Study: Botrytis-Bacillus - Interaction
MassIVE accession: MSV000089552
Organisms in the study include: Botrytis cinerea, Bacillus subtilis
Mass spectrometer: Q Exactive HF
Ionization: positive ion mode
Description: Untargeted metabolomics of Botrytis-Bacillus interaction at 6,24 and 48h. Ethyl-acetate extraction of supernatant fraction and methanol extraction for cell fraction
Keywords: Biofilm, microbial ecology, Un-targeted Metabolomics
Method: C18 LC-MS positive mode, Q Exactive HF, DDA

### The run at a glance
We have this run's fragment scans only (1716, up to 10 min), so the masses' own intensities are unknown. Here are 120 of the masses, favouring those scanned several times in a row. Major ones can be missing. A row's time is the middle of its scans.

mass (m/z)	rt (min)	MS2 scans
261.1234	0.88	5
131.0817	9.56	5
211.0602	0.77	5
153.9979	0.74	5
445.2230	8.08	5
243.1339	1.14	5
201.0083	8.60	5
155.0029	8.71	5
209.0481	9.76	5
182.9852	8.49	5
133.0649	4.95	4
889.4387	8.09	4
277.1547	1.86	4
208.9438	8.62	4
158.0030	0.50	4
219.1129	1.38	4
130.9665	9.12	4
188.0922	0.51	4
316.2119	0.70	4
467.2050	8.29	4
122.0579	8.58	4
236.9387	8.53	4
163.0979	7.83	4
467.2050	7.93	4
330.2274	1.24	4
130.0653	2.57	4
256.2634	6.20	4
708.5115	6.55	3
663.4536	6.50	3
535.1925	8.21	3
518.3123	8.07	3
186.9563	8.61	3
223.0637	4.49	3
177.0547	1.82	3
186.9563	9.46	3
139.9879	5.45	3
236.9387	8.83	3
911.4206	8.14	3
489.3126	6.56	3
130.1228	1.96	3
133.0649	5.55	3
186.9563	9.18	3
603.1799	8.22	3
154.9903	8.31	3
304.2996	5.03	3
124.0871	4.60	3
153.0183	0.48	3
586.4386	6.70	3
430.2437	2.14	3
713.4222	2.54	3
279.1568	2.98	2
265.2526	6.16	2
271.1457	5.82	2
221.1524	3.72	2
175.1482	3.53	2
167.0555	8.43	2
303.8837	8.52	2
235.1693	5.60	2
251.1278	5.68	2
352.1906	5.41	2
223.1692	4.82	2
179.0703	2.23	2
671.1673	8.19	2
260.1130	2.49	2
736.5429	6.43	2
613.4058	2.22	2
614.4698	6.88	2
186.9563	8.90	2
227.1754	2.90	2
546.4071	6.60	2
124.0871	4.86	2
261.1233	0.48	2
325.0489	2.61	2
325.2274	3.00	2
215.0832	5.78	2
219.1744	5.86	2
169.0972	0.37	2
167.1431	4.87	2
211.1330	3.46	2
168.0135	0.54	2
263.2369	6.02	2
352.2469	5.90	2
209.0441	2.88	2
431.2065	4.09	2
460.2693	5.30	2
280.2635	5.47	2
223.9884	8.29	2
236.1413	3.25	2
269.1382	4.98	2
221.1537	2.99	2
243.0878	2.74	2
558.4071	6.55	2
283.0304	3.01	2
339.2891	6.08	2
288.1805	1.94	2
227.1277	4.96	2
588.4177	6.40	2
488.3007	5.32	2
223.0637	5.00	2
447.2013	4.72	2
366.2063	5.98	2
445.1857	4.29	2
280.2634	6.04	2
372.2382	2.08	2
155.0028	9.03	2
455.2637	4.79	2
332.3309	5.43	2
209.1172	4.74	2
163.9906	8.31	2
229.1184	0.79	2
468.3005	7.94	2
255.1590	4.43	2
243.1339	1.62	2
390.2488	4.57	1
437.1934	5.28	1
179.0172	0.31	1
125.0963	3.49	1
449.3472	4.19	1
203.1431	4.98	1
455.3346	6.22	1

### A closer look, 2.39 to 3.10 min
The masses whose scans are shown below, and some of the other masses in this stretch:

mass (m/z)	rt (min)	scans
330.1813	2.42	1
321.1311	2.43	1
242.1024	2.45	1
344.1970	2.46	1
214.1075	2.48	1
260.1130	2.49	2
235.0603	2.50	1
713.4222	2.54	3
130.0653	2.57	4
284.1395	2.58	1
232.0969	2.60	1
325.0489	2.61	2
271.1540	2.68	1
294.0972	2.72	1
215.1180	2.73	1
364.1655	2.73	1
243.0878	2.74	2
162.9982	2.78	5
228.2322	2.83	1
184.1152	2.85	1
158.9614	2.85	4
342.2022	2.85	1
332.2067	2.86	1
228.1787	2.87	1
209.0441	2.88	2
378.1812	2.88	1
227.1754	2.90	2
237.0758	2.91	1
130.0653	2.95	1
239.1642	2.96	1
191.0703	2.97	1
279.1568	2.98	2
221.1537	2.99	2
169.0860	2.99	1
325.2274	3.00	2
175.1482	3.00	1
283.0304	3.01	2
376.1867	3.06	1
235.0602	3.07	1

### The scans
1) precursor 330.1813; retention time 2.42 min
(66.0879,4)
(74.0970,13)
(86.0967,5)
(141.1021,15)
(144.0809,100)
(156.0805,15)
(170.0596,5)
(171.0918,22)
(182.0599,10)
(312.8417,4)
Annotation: C18H24N3O3+; most likely C18H23N3O3 as [M+H]+. No structure assigned. Confidence 0.98. Class: Carboxylic acids and derivatives.
Assigned peaks: 74.0970 C4H12N+; 86.0967 C5H12N+; 141.1021 C7H13N2O+; 144.0809 C10H10N+; 156.0805 C11H10N+; 170.0596 C11H8NO+; 171.0918 C11H11N2+; 182.0599 C12H8NO+
Possible structures for C18H23N3O3 [M+H]+ (probability): CC(C)CC(NC(=O)C1Cc2c([nH]c3ccccc23)CN1)C(=O)O (in silico): 10%; CCC(C)C(NC(=O)C1Cc2c([nH]c3ccccc23)CN1)C(=O)O (in silico): 3%; not listed: 87%

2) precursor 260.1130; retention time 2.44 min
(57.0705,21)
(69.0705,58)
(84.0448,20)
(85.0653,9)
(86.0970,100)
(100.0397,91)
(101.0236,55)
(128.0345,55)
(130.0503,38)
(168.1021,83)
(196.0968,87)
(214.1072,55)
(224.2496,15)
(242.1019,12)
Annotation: C11H18NO6+; most likely C11H17NO6 as [M+H]+. No structure assigned. Confidence 0.96. Class: Carboxylic acids and derivatives.
Assigned peaks: 57.0705 C4H9+; 69.0705 C5H9+; 84.0448 C4H6NO+; 85.0653 C5H9O+; 86.0970 C5H12N+; 100.0397 C4H6NO2+; 101.0236 C4H5O3+; 128.0345 C5H6NO3+; 130.0503 C5H8NO3+; 168.1021 C9H14NO2+ loss of C2H4O4; 196.0968 C10H14NO3+ loss of CH2O2 + H2O; 214.1072 C10H16NO4+ loss of CH2O2
Possible structures for C11H17NO6 [M+H]+ (probability): CCC(C)C(NC(=O)C(=O)CCC(=O)O)C(=O)O (in silico): 19%; not listed: 81%

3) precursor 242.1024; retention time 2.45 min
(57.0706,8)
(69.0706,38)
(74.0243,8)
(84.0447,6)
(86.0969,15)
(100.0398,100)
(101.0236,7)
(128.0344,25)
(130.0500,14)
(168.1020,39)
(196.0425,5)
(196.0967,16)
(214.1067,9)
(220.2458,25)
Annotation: Elutes with scan 2, and the two masses fit one molecule, C11H17NO6, as [M+H]+ there and [M+H-H2O]+ here. The ion is then C11H16NO5+.
Assigned peaks: 57.0706 C4H9+; 69.0706 C5H9+; 74.0243 C2H4NO2+; 84.0447 C4H6NO+; 86.0969 C5H12N+; 100.0398 C4H6NO2+; 101.0236 C4H5O3+; 128.0344 C5H6NO3+; 130.0500 C5H8NO3+; 168.1020 C9H14NO2+ loss of C2H2O3; 196.0967 C10H14NO3+ loss of CH2O2

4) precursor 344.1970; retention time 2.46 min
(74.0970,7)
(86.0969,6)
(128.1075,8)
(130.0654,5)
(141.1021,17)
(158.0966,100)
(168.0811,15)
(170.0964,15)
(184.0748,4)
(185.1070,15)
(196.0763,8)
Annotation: C19H26N3O3+; most likely C19H25N3O3 as [M+H]+. No structure assigned. Confidence 0.98.
Assigned peaks: 74.0970 C4H12N+; 86.0969 C5H12N+; 128.1075 C7H14NO+; 130.0654 C9H8N+; 141.1021 C7H13N2O+; 158.0966 C11H12N+; 168.0811 C12H10N+; 170.0964 C12H12N+; 185.1070 C12H13N2+; 196.0763 C13H10NO+

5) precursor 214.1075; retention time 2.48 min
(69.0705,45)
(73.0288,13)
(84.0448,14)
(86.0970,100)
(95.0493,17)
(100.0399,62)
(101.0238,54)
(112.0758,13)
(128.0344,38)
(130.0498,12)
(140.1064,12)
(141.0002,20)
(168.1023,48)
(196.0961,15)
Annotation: Ion formula C10H16NO4+; adduct and structure open. Confidence 1.00. Class: Carboxylic acids and derivatives.
Assigned peaks: 69.0705 C5H9+; 73.0288 C3H5O2+; 84.0448 C4H6NO+; 86.0970 C5H12N+; 95.0493 C6H7O+; 100.0399 C4H6NO2+; 101.0238 C4H5O3+; 112.0758 C6H10NO+; 128.0344 C5H6NO3+ loss of C5H10O; 130.0498 C5H8NO3+ loss of C5H8O; 168.1023 C9H14NO2+ loss of CH2O2

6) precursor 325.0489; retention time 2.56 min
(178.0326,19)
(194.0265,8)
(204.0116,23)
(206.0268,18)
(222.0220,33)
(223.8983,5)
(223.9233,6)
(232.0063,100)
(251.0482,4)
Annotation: C13H13N2O6S+; most likely C13H12N2O6S as [M+H]+. No structure assigned. Confidence 0.96. Class: Carboxylic acids and derivatives.
Assigned peaks: 178.0326 C9H8NOS+; 204.0116 C10H6NO2S+; 206.0268 C10H8NO2S+; 222.0220 C10H8NO3S+; 232.0063 C11H6NO3S+ loss of C2H7NO3

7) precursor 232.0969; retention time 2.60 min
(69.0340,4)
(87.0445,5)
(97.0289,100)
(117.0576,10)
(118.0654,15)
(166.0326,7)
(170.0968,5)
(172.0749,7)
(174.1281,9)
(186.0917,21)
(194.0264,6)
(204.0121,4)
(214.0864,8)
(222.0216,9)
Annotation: C13H14NO3+; most likely C13H13NO3 as [M+H]+. No structure assigned. Confidence 0.95.
Assigned peaks: 69.0340 C4H5O+; 87.0445 C4H7O2+; 97.0289 C5H5O2+; 117.0576 C8H7N+•; 118.0654 C8H8N+; 170.0968 C12H12N+ loss of CH2O3; 186.0917 C12H12NO+ loss of CH2O2; 214.0864 C13H12NO2+ loss of H2O

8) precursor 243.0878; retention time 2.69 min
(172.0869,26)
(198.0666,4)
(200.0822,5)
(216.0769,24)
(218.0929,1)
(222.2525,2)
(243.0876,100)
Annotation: [M+H]+ of lumichrome (C12H10N4O2); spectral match. Cc1cc2nc3nc(O)nc(O)c3nc2cc1C. Belongs to Organoheterocyclic compounds / Pteridines and derivatives.
Assigned peaks: 172.0869 C10H10N3+ loss of C2HNO2; 198.0666 C11H8N3O+ loss of CH3NO; 200.0822 C11H10N3O+ loss of HNCO; 216.0769 C11H10N3O2+ loss of HCN; 243.0876 precursor

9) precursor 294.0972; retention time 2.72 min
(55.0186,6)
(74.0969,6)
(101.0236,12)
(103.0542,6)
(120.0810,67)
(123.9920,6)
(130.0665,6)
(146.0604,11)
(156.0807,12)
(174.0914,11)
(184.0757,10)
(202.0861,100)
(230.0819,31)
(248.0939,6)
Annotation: C14H16NO6+; most likely C14H15NO6 as [M+H]+. No structure assigned. Confidence 0.99. Class: Carboxylic acids and derivatives.
Assigned peaks: 55.0186 C3H3O+; 101.0236 C4H5O3+; 103.0542 C8H7+; 120.0810 C8H10N+; 130.0665 C9H8N+; 146.0604 C9H8NO+; 156.0807 C11H10N+; 174.0914 C11H12NO+; 184.0757 C12H10NO+; 202.0861 C12H12NO2+ loss of C2H4O4; 230.0819 C13H12NO3+ loss of CH2O2 + H2O
Possible structures for C14H15NO6 [M+H]+ (probability): O=C(O)CCC(=O)C(=O)NC(Cc1ccccc1)C(=O)O (in silico): 19%; O=C(CCC(=O)C(=O)O)NC(Cc1ccccc1)C(=O)O (in silico): 3%; not listed: 78%

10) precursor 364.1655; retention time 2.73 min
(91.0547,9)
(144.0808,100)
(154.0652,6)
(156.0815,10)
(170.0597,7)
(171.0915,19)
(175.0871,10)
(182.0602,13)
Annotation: C21H22N3O3+; most likely C21H21N3O3 as [M+H]+. No structure assigned. Confidence 1.00. Class: Carboxylic acids and derivatives.
Assigned peaks: 91.0547 C7H7+; 144.0808 C10H10N+; 154.0652 C11H8N+; 156.0815 C11H10N+; 170.0597 C11H8NO+; 171.0915 C11H11N2+; 175.0871 C10H11N2O+; 182.0602 C12H8NO+
Possible structures for C21H21N3O3 [M+H]+ (probability): O=C(O)C(Cc1ccccc1)NC(=O)C1Cc2c([nH]c3ccccc23)CN1 (in silico): 15%; O=C(O)C(Cc1ccccc1)NC(=O)N1CCc2c([nH]c3ccccc23)C1: 4%; not listed: 81%

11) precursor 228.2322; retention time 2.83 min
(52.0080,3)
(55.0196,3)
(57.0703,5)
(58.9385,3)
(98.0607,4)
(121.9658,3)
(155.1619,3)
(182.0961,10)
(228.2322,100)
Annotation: Best ion formula, uncertain: C14H30NO+. A better scan would help confirm this.

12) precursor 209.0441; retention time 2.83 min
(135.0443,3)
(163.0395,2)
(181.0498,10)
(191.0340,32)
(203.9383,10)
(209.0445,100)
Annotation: Best ion formula, uncertain: C10H9O5+. A better scan would help confirm this. Confidence 0.89.
Assigned peaks: 135.0443 C8H7O2+ loss of C2H2O3; 163.0395 C9H7O3+ loss of CH2O2; 181.0498 C9H9O4+ loss of CO; 191.0340 C10H7O4+ loss of H2O; 209.0445 precursor

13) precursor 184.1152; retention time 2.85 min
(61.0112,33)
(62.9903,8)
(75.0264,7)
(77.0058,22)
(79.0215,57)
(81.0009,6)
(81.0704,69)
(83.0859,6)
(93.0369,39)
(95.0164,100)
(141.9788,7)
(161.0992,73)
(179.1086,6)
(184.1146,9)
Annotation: By mass alone: 83.0859 C6H11+, 81.0704 C6H9+.

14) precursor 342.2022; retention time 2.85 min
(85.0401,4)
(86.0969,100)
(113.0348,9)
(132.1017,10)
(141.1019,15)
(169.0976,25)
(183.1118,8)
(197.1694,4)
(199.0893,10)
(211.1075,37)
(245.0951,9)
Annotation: C16H28N3O5+; most likely C16H27N3O5 as [M+H]+. No structure assigned. Confidence 0.95. Class: Carboxylic acids and derivatives.
Assigned peaks: 85.0401 C3H5N2O+; 86.0969 C5H12N+; 113.0348 C4H5N2O2+; 132.1017 C6H14NO2+; 141.1019 C7H13N2O+; 169.0976 C8H13N2O2+; 211.1075 C10H15N2O3+

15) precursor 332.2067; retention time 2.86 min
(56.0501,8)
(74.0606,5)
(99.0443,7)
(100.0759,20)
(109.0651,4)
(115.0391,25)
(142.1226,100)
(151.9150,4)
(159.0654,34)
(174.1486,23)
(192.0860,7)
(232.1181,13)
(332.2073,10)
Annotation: Best ion formula, uncertain: C16H30NO6+. Confidence 0.83.
Assigned peaks: 56.0501 C3H6N+; 74.0606 C3H8NO+; 99.0443 C5H7O2+; 100.0759 C5H10NO+; 109.0651 C7H9O+; 115.0391 C5H7O3+; 142.1226 C8H16NO+; 159.0654 C7H11O4+; 174.1486 C9H20NO2+; 232.1181 C10H18NO5+; 332.2073 precursor

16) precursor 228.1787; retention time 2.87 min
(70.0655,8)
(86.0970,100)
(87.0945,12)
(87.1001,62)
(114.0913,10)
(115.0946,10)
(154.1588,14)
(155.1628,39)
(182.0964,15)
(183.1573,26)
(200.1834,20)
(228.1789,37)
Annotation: Ion formula C12H23N2O2+; adduct and structure open. What was isolated is the M+1 isotope of that ion.

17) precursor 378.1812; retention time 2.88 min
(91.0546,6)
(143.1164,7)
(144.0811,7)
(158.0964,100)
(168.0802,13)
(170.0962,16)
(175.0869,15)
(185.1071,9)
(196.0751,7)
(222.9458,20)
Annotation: C22H24N3O3+; most likely C22H23N3O3 as [M+H]+. No structure assigned. Confidence 0.96. Class: Carboxylic acids and derivatives.
Assigned peaks: 91.0546 C7H7+; 144.0811 C10H10N+; 158.0964 C11H12N+; 170.0962 C12H12N+; 175.0869 C10H11N2O+; 185.1071 C12H13N2+
Possible structures for C22H23N3O3 [M+H]+ (probability): CC1NC(C(=O)NC(Cc2ccccc2)C(=O)O)Cc2c1[nH]c1ccccc21 (in silico): 18%; not listed: 82%

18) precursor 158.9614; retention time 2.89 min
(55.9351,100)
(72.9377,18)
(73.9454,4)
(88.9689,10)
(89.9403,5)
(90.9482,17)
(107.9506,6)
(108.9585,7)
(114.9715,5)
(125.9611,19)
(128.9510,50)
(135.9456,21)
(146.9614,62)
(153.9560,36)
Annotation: Likely salt cluster ion. Confidence 0.80.

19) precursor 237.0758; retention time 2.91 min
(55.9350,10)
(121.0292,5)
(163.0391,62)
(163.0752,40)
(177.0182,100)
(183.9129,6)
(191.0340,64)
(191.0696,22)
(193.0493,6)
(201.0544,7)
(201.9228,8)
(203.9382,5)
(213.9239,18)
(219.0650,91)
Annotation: [M+H]+ of C12H12O5; best candidate, uncertain: Orthosporin, CC(O)Cc1cc2cc(O)cc(O)c2c(=O)o1. Confidence 0.66. Class: Isocoumarins and derivatives.
Assigned peaks: 121.0292 C7H5O2+; 163.0391 C9H7O3+ loss of C3H6O2; 163.0752 C10H11O2+ loss of C2H2O3; 177.0182 C9H5O4+ loss of C3H8O; 191.0340 C10H7O4+ loss of C2H6O; 193.0493 C10H9O4+ loss of C2H4O; 201.0544 C12H9O3+ loss of 2 H2O; 219.0650 C12H11O4+ loss of H2O
Possible structures for C12H12O5 [M+H]+ (probability): Orthosporin, CC(O)Cc1cc2cc(O)cc(O)c2c(=O)o1: 66%; not listed: 34%

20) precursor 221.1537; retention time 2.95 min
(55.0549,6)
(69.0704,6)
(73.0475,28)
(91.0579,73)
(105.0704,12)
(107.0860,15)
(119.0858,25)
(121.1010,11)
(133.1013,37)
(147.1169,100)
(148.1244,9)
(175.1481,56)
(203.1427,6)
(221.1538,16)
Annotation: C14H21O2+; most likely C14H20O2 as [M+H]+. No structure assigned. Confidence 0.71.
Assigned peaks: 55.0549 C4H7+; 69.0704 C5H9+; 105.0704 C8H9+; 107.0860 C8H11+; 119.0858 C9H11+; 121.1010 C9H13+; 133.1013 C10H13+ loss of C4H8O2; 147.1169 C11H15+ loss of C3H6O2; 175.1481 C13H19+ loss of CH2O2; 203.1427 C14H19O+ loss of H2O; 221.1538 precursor

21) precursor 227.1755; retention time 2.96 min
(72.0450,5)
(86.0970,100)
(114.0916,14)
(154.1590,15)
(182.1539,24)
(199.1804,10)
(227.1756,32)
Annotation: Ion formula C12H23N2O2+; adduct and structure open. Confidence 1.00. Class: Carboxylic acids and derivatives.
Assigned peaks: 72.0450 C3H6NO+; 86.0970 C5H12N+; 114.0916 C6H12NO+; 154.1590 C10H20N+ loss of C2H3NO2; 182.1539 C11H20NO+ loss of CH3NO; 199.1804 C11H23N2O+ loss of CO; 227.1756 precursor

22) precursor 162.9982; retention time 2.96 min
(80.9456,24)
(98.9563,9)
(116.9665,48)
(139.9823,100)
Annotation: Likely inorganic or metal-containing ion. Confidence 0.80.

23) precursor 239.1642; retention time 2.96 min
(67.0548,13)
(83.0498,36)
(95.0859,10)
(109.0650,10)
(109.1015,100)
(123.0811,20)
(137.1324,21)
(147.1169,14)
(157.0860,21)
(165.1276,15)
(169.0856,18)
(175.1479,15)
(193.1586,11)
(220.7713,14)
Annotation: Ion formula C14H23O3+; adduct and structure open. Confidence 1.00.
Assigned peaks: 67.0548 C5H7+; 83.0498 C5H7O+; 95.0859 C7H11+; 109.0650 C7H9O+; 109.1015 C8H13+; 123.0811 C8H11O+; 137.1324 C10H17+; 147.1169 C11H15+ loss of C3H8O3; 157.0860 C8H13O3+ loss of C6H10; 165.1276 C11H17O+ loss of C3H6O2; 169.0856 C9H13O3+ loss of C5H10; 175.1479 C13H19+ loss of CH2O2 + H2O; 193.1586 C13H21O+ loss of CH2O2

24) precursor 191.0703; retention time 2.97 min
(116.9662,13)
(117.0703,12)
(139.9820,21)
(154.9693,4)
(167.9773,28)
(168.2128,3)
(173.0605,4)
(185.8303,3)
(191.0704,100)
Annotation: Ion formula C11H11O3+; adduct and structure open. A better scan would help confirm this.

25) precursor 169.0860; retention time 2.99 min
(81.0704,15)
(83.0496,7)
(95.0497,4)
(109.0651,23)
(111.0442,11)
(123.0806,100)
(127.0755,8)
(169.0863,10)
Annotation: Ion formula C9H13O3+; adduct and structure open. Confidence 1.00.
Assigned peaks: 81.0704 C6H9+ loss of C3H4O3; 83.0496 C5H7O+ loss of C4H6O2; 95.0497 C6H7O+ loss of C3H6O2; 109.0651 C7H9O+ loss of C2H4O2; 111.0442 C6H7O2+ loss of C3H6O; 123.0806 C8H11O+ loss of CH2O2; 127.0755 C7H11O2+ loss of C2H2O; 169.0863 precursor

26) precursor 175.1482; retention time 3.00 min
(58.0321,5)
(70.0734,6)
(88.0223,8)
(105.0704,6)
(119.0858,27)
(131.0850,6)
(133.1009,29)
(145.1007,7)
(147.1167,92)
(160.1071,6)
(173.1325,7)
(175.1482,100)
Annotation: Ion formula C13H19+; adduct and structure open. Confidence 1.00.
Assigned peaks: 105.0704 C8H9+ loss of C5H10; 119.0858 C9H11+ loss of C4H8; 131.0850 C10H11+ loss of C3H8; 133.1009 C10H13+ loss of C3H6; 145.1007 C11H13+ loss of C2H6; 147.1167 C11H15+ loss of C2H4; 175.1482 precursor

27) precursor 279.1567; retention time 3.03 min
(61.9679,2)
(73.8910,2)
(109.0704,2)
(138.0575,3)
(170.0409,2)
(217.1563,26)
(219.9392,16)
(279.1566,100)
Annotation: Best ion formula, uncertain: C14H24NaO4+. A better scan would help confirm this. Confidence 0.84.
Assigned peaks: 217.1563 C13H22NaO+ loss of CH2O3; 279.1566 precursor

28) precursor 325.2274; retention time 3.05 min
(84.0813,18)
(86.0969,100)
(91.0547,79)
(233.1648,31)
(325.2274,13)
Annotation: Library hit: Denatonium; C21H29N2O; [M]+; O=C(C[N+](CC)(CC)Cc1ccccc1)Nc1c(C)cccc1C. A positional isomer or stereoisomer could give the same spectrum. Belongs to Carboxylic acids and derivatives.
Assigned peaks: 84.0813 C5H10N+; 86.0969 C5H12N+; 91.0547 C7H7+ benzyl/tropylium; 233.1648 C14H21N2O+ loss of C7H8; 325.2274 precursor

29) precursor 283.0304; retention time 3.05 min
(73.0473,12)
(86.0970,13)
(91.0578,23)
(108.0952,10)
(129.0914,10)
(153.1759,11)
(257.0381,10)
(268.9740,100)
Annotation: Likely inorganic or metal-containing ion. A better scan would help confirm this. Confidence 0.78.

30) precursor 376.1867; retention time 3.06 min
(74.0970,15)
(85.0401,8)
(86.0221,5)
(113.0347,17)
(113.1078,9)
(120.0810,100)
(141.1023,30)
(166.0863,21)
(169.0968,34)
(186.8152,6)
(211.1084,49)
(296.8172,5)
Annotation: C19H26N3O5+; most likely C19H25N3O5 as [M+H]+. No structure assigned. Confidence 0.96. Class: Carboxylic acids and derivatives.
Assigned peaks: 74.0970 C4H12N+; 85.0401 C3H5N2O+; 113.0347 C4H5N2O2+; 113.1078 C6H13N2+; 120.0810 C8H10N+; 141.1023 C7H13N2O+; 166.0863 C9H12NO2+; 169.0968 C8H13N2O2+; 211.1084 C10H15N2O3+
Possible structures for C19H25N3O5 [M+H]+ (probability): CC(C)CC1NC(=O)C(CC(=O)NC(Cc2ccccc2)C(=O)O)NC1=O (in silico): 22%; not listed: 78%

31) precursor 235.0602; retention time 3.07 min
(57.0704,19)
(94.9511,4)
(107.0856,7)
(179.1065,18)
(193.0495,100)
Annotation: C12H11O5+; most likely C12H10O5 as [M+H]+. No structure assigned. Confidence 0.72.
Assigned peaks: 193.0495 C10H9O4+ loss of C2H2O

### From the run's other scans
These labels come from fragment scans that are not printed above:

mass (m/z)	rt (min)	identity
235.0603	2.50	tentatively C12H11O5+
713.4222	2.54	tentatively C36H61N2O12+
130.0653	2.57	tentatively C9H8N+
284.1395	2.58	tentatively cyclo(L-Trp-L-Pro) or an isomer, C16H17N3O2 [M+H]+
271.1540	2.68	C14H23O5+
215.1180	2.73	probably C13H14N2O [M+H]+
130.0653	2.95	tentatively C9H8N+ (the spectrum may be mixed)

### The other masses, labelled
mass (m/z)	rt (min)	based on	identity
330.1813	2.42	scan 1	probably C18H23N3O3 [M+H]+
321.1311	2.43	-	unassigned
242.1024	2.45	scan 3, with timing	probably [M+H-H2O]+ of the molecule that gives 260.1130 (C11H17NO6)
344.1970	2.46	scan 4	probably C19H25N3O3 [M+H]+
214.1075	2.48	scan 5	C10H16NO4+
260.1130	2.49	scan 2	probably C11H17NO6 [M+H]+
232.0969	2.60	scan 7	probably C13H13NO3 [M+H]+
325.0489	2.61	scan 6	probably C13H12N2O6S [M+H]+
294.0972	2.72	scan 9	probably C14H15NO6 [M+H]+
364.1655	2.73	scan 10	probably C21H21N3O3 [M+H]+
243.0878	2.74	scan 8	putatively lumichrome, C12H10N4O2 [M+H]+
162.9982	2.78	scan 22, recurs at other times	probably an inorganic or metal-containing ion (perhaps background, or a peak's tail)
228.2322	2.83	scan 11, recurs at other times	tentatively C14H30NO+ (perhaps background, or a peak's tail)
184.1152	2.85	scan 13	unassigned
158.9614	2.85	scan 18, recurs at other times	probably a salt cluster ion (perhaps background, or a peak's tail)
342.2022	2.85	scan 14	probably C16H27N3O5 [M+H]+
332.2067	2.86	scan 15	tentatively C16H30NO6+
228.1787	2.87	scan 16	perhaps an isotope peak of C12H23N2O2+
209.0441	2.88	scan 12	tentatively C10H9O5+
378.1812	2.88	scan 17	probably C22H23N3O3 [M+H]+
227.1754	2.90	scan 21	C12H23N2O2+
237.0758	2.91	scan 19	tentatively Orthosporin, C12H12O5 [M+H]+
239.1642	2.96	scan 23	C14H23O3+
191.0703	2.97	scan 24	probably C11H11O3+
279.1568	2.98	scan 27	tentatively C14H24NaO4+
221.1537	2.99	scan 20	probably C14H20O2 [M+H]+
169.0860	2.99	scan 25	C9H13O3+
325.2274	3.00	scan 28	putatively Denatonium, C21H29N2O [M]+, usually a lab contaminant
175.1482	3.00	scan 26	C13H19+
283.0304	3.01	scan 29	probably an inorganic or metal-containing ion
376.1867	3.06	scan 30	probably C19H25N3O5 [M+H]+
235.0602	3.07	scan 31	probably C12H10O5 [M+H]+

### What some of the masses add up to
- At 2.49 min, 2 masses probably come from one molecule, C11H17NO6: 260.1130 [M+H]+ and 242.1024 [M+H-H2O]+.